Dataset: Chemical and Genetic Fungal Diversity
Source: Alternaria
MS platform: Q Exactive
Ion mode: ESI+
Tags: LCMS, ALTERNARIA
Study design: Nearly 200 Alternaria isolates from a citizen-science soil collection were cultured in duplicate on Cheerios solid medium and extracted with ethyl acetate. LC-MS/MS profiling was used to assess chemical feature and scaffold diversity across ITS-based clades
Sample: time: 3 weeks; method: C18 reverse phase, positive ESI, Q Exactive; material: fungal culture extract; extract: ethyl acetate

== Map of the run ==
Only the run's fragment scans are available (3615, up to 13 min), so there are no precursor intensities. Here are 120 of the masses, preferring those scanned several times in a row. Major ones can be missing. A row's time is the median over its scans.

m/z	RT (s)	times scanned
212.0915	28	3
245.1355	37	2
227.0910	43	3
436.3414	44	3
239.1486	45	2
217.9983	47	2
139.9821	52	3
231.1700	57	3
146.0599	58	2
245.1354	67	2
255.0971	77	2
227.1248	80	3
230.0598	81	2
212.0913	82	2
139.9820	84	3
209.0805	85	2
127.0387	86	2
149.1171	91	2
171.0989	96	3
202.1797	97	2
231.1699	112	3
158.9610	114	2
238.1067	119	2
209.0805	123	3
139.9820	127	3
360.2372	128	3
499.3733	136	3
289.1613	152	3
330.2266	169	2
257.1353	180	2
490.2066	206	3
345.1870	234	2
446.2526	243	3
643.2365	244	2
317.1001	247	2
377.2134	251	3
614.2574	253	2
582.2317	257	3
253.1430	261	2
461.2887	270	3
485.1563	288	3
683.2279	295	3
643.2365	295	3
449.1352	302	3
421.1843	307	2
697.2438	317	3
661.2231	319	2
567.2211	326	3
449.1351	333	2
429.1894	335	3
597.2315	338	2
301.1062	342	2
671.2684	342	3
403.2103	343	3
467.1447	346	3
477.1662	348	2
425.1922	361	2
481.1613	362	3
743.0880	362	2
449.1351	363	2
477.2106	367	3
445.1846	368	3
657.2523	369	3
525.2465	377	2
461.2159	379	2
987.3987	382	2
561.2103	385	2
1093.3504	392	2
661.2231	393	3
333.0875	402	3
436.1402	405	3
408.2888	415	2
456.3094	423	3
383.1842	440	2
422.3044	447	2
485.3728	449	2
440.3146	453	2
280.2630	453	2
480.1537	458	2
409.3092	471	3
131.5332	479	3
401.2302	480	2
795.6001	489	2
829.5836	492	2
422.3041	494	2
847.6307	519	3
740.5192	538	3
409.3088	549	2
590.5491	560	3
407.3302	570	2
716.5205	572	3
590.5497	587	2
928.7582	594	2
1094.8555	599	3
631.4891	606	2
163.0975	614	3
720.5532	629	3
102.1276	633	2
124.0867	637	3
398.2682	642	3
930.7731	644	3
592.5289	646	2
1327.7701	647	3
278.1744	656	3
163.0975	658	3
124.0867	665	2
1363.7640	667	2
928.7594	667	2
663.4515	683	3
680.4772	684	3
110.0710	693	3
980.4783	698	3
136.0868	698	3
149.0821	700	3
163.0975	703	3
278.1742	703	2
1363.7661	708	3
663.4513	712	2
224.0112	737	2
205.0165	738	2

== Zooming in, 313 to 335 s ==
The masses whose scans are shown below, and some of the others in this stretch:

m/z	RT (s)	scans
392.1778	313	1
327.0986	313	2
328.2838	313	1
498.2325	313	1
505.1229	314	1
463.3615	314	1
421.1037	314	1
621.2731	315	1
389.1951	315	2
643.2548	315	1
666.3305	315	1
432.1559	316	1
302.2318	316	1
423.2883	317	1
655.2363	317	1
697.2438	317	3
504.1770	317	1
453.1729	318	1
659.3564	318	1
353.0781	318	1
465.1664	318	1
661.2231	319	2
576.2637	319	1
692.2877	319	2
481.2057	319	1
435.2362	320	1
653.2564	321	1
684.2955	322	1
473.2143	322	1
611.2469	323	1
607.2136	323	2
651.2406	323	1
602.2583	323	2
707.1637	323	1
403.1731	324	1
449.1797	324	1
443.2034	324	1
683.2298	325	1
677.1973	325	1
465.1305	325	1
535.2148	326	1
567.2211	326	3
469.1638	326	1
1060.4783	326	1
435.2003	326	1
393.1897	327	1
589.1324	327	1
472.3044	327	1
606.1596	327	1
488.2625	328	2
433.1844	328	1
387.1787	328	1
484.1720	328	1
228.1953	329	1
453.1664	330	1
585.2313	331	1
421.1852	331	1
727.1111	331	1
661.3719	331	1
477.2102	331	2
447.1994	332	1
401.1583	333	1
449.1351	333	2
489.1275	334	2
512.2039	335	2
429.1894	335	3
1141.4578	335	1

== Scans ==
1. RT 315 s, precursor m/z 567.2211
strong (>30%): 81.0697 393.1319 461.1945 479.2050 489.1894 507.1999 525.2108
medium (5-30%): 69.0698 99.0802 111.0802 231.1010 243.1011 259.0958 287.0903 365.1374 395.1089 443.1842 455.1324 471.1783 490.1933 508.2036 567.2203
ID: Ion formula C31H35O10+; adduct and structure open. Confidence 0.95.
Peak assignments: 567.2203 = C31H35O10+ precursor | 525.2108 = C29H33O9+ loss of C2H2O | 507.1999 = C29H31O8+ loss of C2H4O2 | 489.1894 = C29H29O7+ loss of C2H6O3 | 479.2050 = C28H31O7+ loss of C3H4O3 | 471.1783 = C29H27O6+ | 461.1945 = C28H29O6+ | 455.1324 = C24H23O9+ | 443.1842 = C28H27O5+ | 393.1319 = C23H21O6+ | 365.1374 = C22H21O5+ | 287.0903 = C16H15O5+ | 259.0958 = C15H15O4+ | 243.1011 = C15H15O3+ | 231.1010 = C14H15O3+ | 111.0802 = C7H11O+ | 99.0802 = C6H11O+ | 81.0697 = C6H9+ | 69.0698 = C5H9+

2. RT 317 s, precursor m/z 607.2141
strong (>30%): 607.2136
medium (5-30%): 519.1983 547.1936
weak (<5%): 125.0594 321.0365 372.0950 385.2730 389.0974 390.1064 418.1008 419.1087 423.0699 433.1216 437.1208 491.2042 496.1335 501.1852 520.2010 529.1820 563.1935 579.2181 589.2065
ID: Likely formula C31H36O11 ([M+Na]+, ion C31H36NaO11+). Confidence 0.82.
Peak assignments: 607.2136 = C31H36NaO11+ precursor | 579.2181 = C30H36NaO10+ loss of CO | 547.1936 = C29H32NaO9+ loss of C2H4O2 | 529.1820 = C29H30NaO8+ loss of C2H6O3 | 501.1852 = C28H30NaO7+ | 423.0699 = C22H15O9+ | 419.1087 = C22H20NaO7+ | 418.1008 = C22H19NaO7+• | 390.1064 = C21H19NaO6+• | 389.0974 = C21H18NaO6+ | 372.0950 = C21H17NaO5+• | 321.0365 = C16H10NaO6+ | 125.0594 = C7H9O2+

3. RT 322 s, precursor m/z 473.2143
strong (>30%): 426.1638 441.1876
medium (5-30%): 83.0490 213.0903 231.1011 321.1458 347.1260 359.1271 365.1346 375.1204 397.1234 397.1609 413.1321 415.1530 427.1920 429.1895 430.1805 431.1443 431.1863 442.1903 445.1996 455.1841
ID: Best ion formula, uncertain: C24H34NaO8+.

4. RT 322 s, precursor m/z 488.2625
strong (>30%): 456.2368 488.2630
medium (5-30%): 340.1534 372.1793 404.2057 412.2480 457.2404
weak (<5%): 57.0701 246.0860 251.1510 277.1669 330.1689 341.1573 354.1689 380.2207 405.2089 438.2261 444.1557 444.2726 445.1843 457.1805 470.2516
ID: Precursor loses CH4O to 456.2368. Formula candidates: C27H38NO7+, score 0.88. The first would be C27H37NO7 as [M+H]+. Under C27H38NO7+: assigned ions: 470.2516 C27H36NO6+, 456.2368 C26H34NO6+, 438.2261 C26H32NO5+, 412.2480 C25H34NO4+, 404.2057 C22H30NO6+, 380.2207 C24H30NO3+, 372.1793 C21H26NO5+, 354.1689 C21H24NO4+, 340.1534 C20H22NO4+, 57.0701 C4H9+.

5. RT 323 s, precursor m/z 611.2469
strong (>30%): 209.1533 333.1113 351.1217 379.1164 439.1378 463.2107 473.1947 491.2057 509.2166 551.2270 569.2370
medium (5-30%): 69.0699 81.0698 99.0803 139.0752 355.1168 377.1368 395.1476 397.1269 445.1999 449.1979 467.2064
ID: Likely formula C33H38O11 ([M+H]+, ion C33H39O11+). Confidence 0.82.
Peak assignments: 569.2370 = C31H37O10+ loss of C2H2O | 551.2270 = C31H35O9+ loss of C2H4O2 | 509.2166 = C29H33O8+ | 491.2057 = C29H31O7+ | 473.1947 = C29H29O6+ | 467.2064 = C27H31O7+ | 463.2107 = C28H31O6+ | 445.1999 = C28H29O5+ | 439.1378 = C24H23O8+ | 397.1269 = C22H21O7+ | 395.1476 = C23H23O6+ | 379.1164 = C22H19O6+ | 377.1368 = C23H21O5+ | 355.1168 = C20H19O6+ | 351.1217 = C21H19O5+ | 333.1113 = C21H17O4+ | 209.1533 = C13H21O2+ | 139.0752 = C8H11O2+ | 99.0803 = C6H11O+ | 81.0698 = C6H9+ | 69.0699 = C5H9+

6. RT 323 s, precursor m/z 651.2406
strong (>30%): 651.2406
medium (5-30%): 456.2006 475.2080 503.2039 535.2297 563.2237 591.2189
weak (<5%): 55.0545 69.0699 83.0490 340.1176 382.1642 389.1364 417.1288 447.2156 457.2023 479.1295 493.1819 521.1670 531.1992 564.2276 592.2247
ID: Likely formula C33H40O12 ([M+Na]+, ion C33H40NaO12+). Confidence 0.93.
Peak assignments: 651.2406 = C33H40NaO12+ precursor | 591.2189 = C31H36NaO10+ loss of C2H4O2 | 563.2237 = C30H36NaO9+ loss of C3H4O3 | 493.1819 = C26H30NaO8+ | 479.1295 = C24H24NaO9+ | 475.2080 = C27H32NaO6+ | 447.2156 = C28H31O5+ | 417.1288 = C23H22NaO6+ | 83.0490 = C5H7O+ | 69.0699 = C5H9+ | 55.0545 = C4H7+

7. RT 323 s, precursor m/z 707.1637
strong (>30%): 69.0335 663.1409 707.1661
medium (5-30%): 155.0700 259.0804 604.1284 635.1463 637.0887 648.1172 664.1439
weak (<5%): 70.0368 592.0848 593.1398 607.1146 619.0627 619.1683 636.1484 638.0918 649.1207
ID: Fragments with one fitting formula: 155.0700 C8H11O3+, 69.0335 C4H5O+.

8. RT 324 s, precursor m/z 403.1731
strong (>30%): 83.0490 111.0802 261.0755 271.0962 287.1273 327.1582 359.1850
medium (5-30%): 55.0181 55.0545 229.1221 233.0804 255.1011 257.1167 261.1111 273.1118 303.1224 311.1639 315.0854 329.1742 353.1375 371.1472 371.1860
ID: Best ion formula, uncertain: C22H27O7+. A better scan would help confirm this. Confidence 0.68.
Peak assignments: 371.1472 = C21H23O6+ loss of CH4O | 359.1850 = C21H27O5+ loss of CO2 | 353.1375 = C21H21O5+ | 329.1742 = C20H25O4+ loss of C2H2O3 | 327.1582 = C20H23O4+ loss of C2H4O3 | 315.0854 = C17H15O6+ loss of C5H12O | 311.1639 = C20H23O3+ loss of C2H4O4 | 303.1224 = C17H19O5+ | 287.1273 = C17H19O4+ | 273.1118 = C16H17O4+ | 271.0962 = C16H15O4+ | 261.1111 = C15H17O4+ | 261.0755 = C14H13O5+ | 257.1167 = C16H17O3+ | 255.1011 = C16H15O3+ | 233.0804 = C13H13O4+ | 229.1221 = C15H17O2+ | 111.0802 = C7H11O+ | 83.0490 = C5H7O+ | 55.0545 = C4H7+ | 55.0181 = C3H3O+

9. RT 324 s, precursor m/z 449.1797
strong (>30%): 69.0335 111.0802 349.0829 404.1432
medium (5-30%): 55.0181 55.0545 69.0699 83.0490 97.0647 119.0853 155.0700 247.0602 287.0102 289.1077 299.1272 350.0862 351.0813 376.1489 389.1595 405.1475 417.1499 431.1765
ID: Fragments with one fitting formula: 155.0700 C8H11O3+, 119.0853 C9H11+, 111.0802 C7H11O+, 97.0647 C6H9O+, 83.0490 C5H7O+, 69.0699 C5H9+, 69.0335 C4H5O+, 55.0545 C4H7+, 55.0181 C3H3O+.

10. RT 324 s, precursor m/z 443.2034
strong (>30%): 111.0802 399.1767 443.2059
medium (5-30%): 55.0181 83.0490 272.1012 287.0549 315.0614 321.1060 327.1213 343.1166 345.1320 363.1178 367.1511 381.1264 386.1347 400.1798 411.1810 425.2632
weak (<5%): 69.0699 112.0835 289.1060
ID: Fragments with one fitting formula: 111.0802 C7H11O+, 83.0490 C5H7O+, 69.0699 C5H9+, 55.0181 C3H3O+.

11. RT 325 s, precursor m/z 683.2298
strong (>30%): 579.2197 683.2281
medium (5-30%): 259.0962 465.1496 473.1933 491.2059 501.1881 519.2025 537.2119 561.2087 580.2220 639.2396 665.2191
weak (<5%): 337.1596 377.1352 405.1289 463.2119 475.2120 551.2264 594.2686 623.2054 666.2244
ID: Best ion formula, uncertain: C33H40NaO14+. Confidence 0.65.
Peak assignments: 683.2281 = C33H40NaO14+ precursor | 665.2191 = C33H38NaO13+ loss of H2O | 639.2396 = C32H40NaO12+ loss of CO2 | 491.2059 = C29H31O7+ | 465.1496 = C24H26NaO8+ | 463.2119 = C28H31O6+ | 405.1289 = C22H22NaO6+ | 377.1352 = C21H22NaO5+ | 337.1596 = C25H21O+ | 259.0962 = C15H15O4+

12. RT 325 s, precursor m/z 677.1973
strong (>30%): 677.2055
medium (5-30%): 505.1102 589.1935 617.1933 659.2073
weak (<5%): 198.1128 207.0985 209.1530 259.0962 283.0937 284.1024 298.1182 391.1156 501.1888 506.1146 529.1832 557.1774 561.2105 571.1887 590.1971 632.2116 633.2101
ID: Precursor loses CO2 to 633.2101.

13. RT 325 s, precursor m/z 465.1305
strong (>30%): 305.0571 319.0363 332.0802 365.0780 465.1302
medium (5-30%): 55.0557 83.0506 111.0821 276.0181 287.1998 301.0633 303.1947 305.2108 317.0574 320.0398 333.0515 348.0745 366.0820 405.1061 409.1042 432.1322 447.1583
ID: Best ion formula, uncertain: C29H21O6+. May be an in-source fragment.

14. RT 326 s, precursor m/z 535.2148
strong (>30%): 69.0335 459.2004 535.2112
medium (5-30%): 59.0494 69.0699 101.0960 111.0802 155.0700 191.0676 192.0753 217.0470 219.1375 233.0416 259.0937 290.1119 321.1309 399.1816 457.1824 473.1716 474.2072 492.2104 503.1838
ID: Precursor loses HNCO to 492.2104. Fragments with one fitting formula: 155.0700 C8H11O3+, 111.0802 C7H11O+, 101.0960 C6H13O+, 69.0699 C5H9+, 69.0335 C4H5O+, 59.0494 C3H7O+. Formula candidates: C26H32N4NaO7+, score 0.11.

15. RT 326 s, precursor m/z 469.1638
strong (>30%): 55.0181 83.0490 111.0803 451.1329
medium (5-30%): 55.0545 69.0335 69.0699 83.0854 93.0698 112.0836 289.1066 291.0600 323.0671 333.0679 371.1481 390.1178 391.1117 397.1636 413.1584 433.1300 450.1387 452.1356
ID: Fragments with one fitting formula: 111.0803 C7H11O+, 93.0698 C7H9+, 83.0854 C6H11+, 83.0490 C5H7O+, 69.0699 C5H9+, 69.0335 C4H5O+, 55.0545 C4H7+, 55.0181 C3H3O+.

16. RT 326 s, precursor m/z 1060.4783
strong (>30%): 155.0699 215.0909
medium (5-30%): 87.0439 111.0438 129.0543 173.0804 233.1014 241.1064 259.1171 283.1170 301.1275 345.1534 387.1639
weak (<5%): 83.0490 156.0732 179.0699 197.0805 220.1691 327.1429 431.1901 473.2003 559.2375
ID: Fragments with one fitting formula: 155.0699 C8H11O3+, 129.0543 C6H9O3+, 111.0438 C6H7O2+, 87.0439 C4H7O2+.

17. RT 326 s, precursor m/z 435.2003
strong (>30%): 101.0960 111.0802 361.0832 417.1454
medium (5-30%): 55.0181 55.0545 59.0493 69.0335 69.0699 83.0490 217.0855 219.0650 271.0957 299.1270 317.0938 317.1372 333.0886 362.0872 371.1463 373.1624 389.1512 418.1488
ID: Best ion formula, uncertain: C23H31O8+.

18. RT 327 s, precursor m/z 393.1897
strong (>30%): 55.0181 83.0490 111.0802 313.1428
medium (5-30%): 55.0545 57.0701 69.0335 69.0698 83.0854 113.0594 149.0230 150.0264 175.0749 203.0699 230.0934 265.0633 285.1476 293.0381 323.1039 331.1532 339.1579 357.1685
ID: Likely formula C21H28O7 ([M+H]+, ion C21H29O7+). Confidence 0.83.
Peak assignments: 357.1685 = C21H25O5+ loss of 2 H2O | 339.1579 = C21H23O4+ loss of 3 H2O | 331.1532 = C19H23O5+ loss of C2H6O2 | 313.1428 = C19H21O4+ | 285.1476 = C18H21O3+ | 230.0934 = C14H14O3+• | 203.0699 = C12H11O3+ | 175.0749 = C11H11O2+ | 149.0230 = C8H5O3+ | 113.0594 = C6H9O2+ | 111.0802 = C7H11O+ | 83.0854 = C6H11+ | 83.0490 = C5H7O+ | 69.0698 = C5H9+ | 69.0335 = C4H5O+ | 57.0701 = C4H9+ | 55.0545 = C4H7+ | 55.0181 = C3H3O+

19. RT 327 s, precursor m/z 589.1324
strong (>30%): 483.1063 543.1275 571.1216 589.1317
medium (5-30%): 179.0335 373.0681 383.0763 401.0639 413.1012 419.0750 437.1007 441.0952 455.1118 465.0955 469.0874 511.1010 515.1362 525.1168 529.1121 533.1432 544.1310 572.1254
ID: Likely formula C31H24O12 ([M+H]+, ion C31H25O12+). Confidence 0.98.
Chance of each structure for C31H24O12 [M+H]+: 0.19 Chaetomanone, COC(=O)C1(C2CCC(=O)O2)CC(=O)c2c(cc3c(c2O)C2C=CC4(C3)C(=O)c3cc(C)cc(O)c3C(=O)C4(O)C2=O)O1 | 0.15 COC(=O)C12Oc3cc4c(c(O)c3C(O)=C1C(=O)CCC2O)C1C=CC2(C4)C(=O)c3cc(C)cc(O)c3C(=O)C2(O)C1=O | 0.66 not listed
Peak assignments: 589.1317 = C31H25O12+ precursor | 571.1216 = C31H23O11+ loss of H2O | 543.1275 = C30H23O10+ loss of CH2O2 | 533.1432 = C29H25O10+ loss of C2O2 | 529.1121 = C29H21O10+ loss of C2H4O2 | 525.1168 = C30H21O9+ loss of CH2O2 + H2O | 511.1010 = C29H19O9+ loss of C2H6O3 | 483.1063 = C28H19O8+ | 465.0955 = C28H17O7+ | 455.1118 = C27H19O7+ | 441.0952 = C26H17O7+ | 437.1007 = C27H17O6+ | 419.0750 = C23H15O8+ | 413.1012 = C25H17O6+ | 401.0639 = C23H13O7+ | 383.0763 = C20H15O8+ | 179.0335 = C9H7O4+

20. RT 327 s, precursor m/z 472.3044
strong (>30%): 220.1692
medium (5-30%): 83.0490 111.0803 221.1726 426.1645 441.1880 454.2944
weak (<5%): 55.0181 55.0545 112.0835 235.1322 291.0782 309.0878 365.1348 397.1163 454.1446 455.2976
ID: Likely formula C28H41NO5 ([M+H]+, ion C28H42NO5+). Confidence 0.79.
Chance of each structure for C28H41NO5 [M+H]+: 0.38 Phomacin F, CC(=O)CC1CC(=O)CC(CO)CC(C)=CC2C=C(C)C(C)C3C(CC(C)C)NC(=O)C23C1=O | 0.62 not listed
Peak assignments: 454.2944 = C28H40NO4+ loss of H2O | 235.1322 = C14H19O3+ | 220.1692 = C14H22NO+ | 111.0803 = C7H11O+ | 83.0490 = C5H7O+

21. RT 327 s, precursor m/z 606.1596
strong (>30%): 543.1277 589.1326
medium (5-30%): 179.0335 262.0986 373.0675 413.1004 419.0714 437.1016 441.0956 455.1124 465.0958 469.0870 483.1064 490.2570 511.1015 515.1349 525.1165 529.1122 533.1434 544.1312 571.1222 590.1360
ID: Appears at about the same time as scan 19, and together they fit one molecule, C31H24O12, as [M+H]+ there and [M+NH4]+ here. So this ion is probably C31H28NO12+.
Peak assignments: 589.1326 = C31H25O12+ loss of NH3 | 571.1222 = C31H23O11+ loss of H2O + NH3 | 543.1277 = C30H23O10+ loss of CH5NO2 | 533.1434 = C29H25O10+ loss of C2H3NO2 | 529.1122 = C29H21O10+ loss of C2H7NO2 | 525.1165 = C30H21O9+ | 515.1349 = C29H23O9+ loss of C2H5NO3 | 511.1015 = C29H19O9+ | 483.1064 = C28H19O8+ | 465.0958 = C28H17O7+ | 455.1124 = C27H19O7+ | 441.0956 = C26H17O7+ | 437.1016 = C27H17O6+ | 413.1004 = C25H17O6+ | 179.0335 = C9H7O4+

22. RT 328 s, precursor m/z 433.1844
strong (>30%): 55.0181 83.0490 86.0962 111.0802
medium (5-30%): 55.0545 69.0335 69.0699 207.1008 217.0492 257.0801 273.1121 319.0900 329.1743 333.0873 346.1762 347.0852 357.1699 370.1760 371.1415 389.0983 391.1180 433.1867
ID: Fragments with one fitting formula: 111.0802 C7H11O+, 86.0962 C5H12N+, 83.0490 C5H7O+, 69.0699 C5H9+, 69.0335 C4H5O+, 55.0545 C4H7+, 55.0181 C3H3O+.

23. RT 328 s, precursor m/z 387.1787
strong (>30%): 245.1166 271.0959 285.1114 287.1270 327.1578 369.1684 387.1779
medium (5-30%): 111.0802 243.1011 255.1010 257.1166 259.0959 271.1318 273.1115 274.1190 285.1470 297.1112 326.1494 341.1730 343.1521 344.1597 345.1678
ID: Ion formula C22H27O6+; adduct and structure open. Confidence 1.00.
Peak assignments: 387.1779 = C22H27O6+ precursor | 369.1684 = C22H25O5+ loss of H2O | 345.1678 = C20H25O5+ loss of C2H2O | 344.1597 = C20H24O5+• | 343.1521 = C20H23O5+ loss of C2H4O | 341.1730 = C21H25O4+ loss of CH2O2 | 327.1578 = C20H23O4+ loss of C2H4O2 | 326.1494 = C20H22O4+• | 297.1112 = C18H17O4+ loss of C4H10O2 | 287.1270 = C17H19O4+ | 285.1470 = C18H21O3+ | 285.1114 = C17H17O4+ | 274.1190 = C16H18O4+• | 273.1115 = C16H17O4+ | 271.1318 = C17H19O3+ | 271.0959 = C16H15O4+ | 259.0959 = C15H15O4+ | 257.1166 = C16H17O3+ | 255.1010 = C16H15O3+ | 245.1166 = C15H17O3+ | 243.1011 = C15H15O3+ | 111.0802 = C7H11O+

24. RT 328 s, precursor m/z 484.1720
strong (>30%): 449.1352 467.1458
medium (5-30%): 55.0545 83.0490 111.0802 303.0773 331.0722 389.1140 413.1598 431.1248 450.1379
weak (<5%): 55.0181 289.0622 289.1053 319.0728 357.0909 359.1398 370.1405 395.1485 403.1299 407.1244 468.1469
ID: Likely formula C23H27ClO8 ([M+NH4]+, ion C23H31ClNO8+). Confidence 0.98.
Peak assignments: 467.1458 = C23H28ClO8+ loss of NH3 | 449.1352 = C23H26ClO7+ loss of H2O + NH3 | 431.1248 = C23H24ClO6+ loss of 2 H2O + NH3 | 389.1140 = C21H22ClO5+ | 370.1405 = C18H25ClNO5+ | 303.0773 = C17H16ClO3+ | 111.0802 = C7H11O+ | 83.0490 = C5H7O+ | 55.0545 = C4H7+ | 55.0181 = C3H3O+

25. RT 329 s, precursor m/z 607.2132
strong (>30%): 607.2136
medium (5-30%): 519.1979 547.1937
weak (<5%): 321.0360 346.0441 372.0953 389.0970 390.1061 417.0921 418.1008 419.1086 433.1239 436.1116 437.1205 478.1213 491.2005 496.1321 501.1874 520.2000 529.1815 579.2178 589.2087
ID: Likely formula C31H36O11 ([M+Na]+, ion C31H36NaO11+). Confidence 0.82.
Peak assignments: 607.2136 = C31H36NaO11+ precursor | 579.2178 = C30H36NaO10+ loss of CO | 547.1937 = C29H32NaO9+ loss of C2H4O2 | 529.1815 = C29H30NaO8+ loss of C2H6O3 | 519.1979 = C28H32NaO8+ loss of C3H4O3 | 501.1874 = C28H30NaO7+ | 496.1321 = C24H25NaO10+• | 478.1213 = C24H23NaO9+• | 436.1116 = C22H21NaO8+• | 433.1239 = C23H22NaO7+ | 419.1086 = C22H20NaO7+ | 418.1008 = C22H19NaO7+• | 417.0921 = C22H18NaO7+ | 390.1061 = C21H19NaO6+• | 389.0970 = C21H18NaO6+ | 372.0953 = C21H17NaO5+• | 346.0441 = C18H11NaO6+• | 321.0360 = C16H10NaO6+

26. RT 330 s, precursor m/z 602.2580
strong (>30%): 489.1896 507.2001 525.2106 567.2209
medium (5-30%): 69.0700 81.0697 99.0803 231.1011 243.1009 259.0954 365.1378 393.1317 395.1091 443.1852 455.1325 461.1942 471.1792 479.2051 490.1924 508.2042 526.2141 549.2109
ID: This mass peaks at the same time as that of scan 2, and the two masses fit one molecule, C31H36O11, as [M+Na]+ there and [M+NH4]+ here. So this ion is probably C31H40NO11+.
Peak assignments: 567.2209 = C31H35O10+ loss of H2O + NH3 | 549.2109 = C31H33O9+ loss of 2 H2O + NH3 | 525.2106 = C29H33O9+ loss of C2H7NO2 | 507.2001 = C29H31O8+ | 489.1896 = C29H29O7+ | 479.2051 = C28H31O7+ | 471.1792 = C29H27O6+ | 461.1942 = C28H29O6+ | 455.1325 = C24H23O9+ | 443.1852 = C28H27O5+ | 393.1317 = C23H21O6+ | 365.1378 = C22H21O5+ | 259.0954 = C15H15O4+ | 243.1009 = C15H15O3+ | 231.1011 = C14H15O3+ | 99.0803 = C6H11O+ | 81.0697 = C6H9+ | 69.0700 = C5H9+

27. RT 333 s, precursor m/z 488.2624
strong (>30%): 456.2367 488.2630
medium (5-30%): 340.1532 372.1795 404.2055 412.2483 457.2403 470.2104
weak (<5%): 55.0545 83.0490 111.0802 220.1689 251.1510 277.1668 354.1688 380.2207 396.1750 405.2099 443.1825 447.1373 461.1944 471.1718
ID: Best ion formula, uncertain: C27H38NO7+. A better scan would help confirm this. Confidence 0.77.
Peak assignments: 488.2630 = C27H38NO7+ precursor | 456.2367 = C26H34NO6+ loss of CH4O | 412.2483 = C25H34NO4+ loss of C2H4O3 | 404.2055 = C22H30NO6+ loss of C5H8O | 380.2207 = C24H30NO3+ | 372.1795 = C21H26NO5+ | 354.1688 = C21H24NO4+ | 340.1532 = C20H22NO4+ | 220.1689 = C14H22NO+ | 111.0802 = C7H11O+ | 83.0490 = C5H7O+

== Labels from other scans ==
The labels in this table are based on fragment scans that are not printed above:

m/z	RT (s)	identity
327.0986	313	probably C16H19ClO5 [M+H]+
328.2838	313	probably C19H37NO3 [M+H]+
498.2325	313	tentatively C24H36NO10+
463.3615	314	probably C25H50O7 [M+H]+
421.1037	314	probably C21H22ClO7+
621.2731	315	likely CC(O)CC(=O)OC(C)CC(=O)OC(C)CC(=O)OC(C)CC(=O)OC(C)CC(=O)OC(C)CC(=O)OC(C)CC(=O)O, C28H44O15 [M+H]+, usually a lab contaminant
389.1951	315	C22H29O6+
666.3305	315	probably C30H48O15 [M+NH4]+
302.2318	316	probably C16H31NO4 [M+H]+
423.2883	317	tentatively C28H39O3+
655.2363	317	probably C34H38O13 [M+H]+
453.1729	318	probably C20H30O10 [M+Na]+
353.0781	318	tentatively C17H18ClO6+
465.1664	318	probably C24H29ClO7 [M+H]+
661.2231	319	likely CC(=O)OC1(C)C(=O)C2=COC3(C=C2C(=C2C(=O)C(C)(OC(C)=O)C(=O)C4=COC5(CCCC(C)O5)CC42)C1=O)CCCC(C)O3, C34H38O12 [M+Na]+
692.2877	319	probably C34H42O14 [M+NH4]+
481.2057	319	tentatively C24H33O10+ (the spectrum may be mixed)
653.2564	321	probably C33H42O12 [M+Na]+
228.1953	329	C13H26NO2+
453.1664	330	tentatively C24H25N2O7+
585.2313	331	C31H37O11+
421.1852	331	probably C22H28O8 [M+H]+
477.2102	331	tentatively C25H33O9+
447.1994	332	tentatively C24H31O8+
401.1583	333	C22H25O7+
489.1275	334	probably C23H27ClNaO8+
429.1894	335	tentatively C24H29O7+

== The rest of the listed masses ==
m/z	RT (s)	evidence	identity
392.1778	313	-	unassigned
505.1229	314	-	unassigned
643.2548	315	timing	probably [M+Na]+ of the molecule that gives 621.2731 (C28H44O15), usually a lab contaminant
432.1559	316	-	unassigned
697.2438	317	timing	probably [M+Na]+ of the molecule that gives 692.2877 (C34H42O14)
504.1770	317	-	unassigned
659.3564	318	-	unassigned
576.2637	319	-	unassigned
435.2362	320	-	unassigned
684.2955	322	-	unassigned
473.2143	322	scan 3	tentatively C24H34NaO8+
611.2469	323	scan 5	probably C33H38O11 [M+H]+
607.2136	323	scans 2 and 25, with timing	probably [M+Na]+ of the molecule that gives 602.2583 (C31H36O11)
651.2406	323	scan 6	probably C33H40O12 [M+Na]+
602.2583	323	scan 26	probably C31H36O11 [M+NH4]+
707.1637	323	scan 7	unassigned
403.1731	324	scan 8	tentatively C22H27O7+
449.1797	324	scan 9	unassigned
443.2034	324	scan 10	unassigned
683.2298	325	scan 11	tentatively C33H40NaO14+
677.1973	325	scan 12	unassigned
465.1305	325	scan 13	tentatively C29H21O6+
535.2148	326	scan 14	unassigned
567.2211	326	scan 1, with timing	probably [M+H-H2O]+ of the molecule that gives 602.2583 (C31H36O11)
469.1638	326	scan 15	unassigned
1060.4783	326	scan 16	unassigned
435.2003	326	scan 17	tentatively C23H31O8+
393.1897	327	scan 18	probably C21H28O7 [M+H]+
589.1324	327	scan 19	probably C31H24O12 [M+H]+
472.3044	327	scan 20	probably C28H41NO5 [M+H]+
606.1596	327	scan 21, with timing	probably [M+NH4]+ of the molecule that gives 589.1324 (C31H24O12)
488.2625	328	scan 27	tentatively C27H38NO7+
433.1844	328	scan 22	unassigned
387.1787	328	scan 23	C22H27O6+
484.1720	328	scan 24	probably C23H27ClO8 [M+NH4]+
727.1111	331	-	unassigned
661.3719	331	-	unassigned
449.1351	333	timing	probably [M+H-H2O]+ of the molecule that gives 484.1720 (C23H27ClO8)
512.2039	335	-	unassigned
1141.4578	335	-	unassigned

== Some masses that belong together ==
- At 315 s, 2 masses probably come from one molecule, likely CC(O)CC(=O)OC(C)CC(=O)OC(C)CC(=O)OC(C)CC(=O)OC(C)CC(=O)OC(C)CC(=O)OC(C)CC(=O)O (C28H44O15), usually a lab contaminant: 621.2731 [M+H]+ and 643.2548 [M+Na]+.
- At 319 s, 2 masses probably come from one molecule, C34H42O14: 692.2877 [M+NH4]+ and 697.2438 [M+Na]+.
- At 323 s, 3 masses probably come from one molecule, C31H36O11: 602.2583 [M+NH4]+, 607.2136 [M+Na]+ and 567.2211 [M+H-H2O]+.
- At 327 s, 2 masses probably come from one molecule, C31H24O12: 589.1324 [M+H]+ and 606.1596 [M+NH4]+.
- At 328 s, 2 masses probably come from one molecule, C23H27ClO8: 484.1720 [M+NH4]+ and 449.1351 [M+H-H2O]+.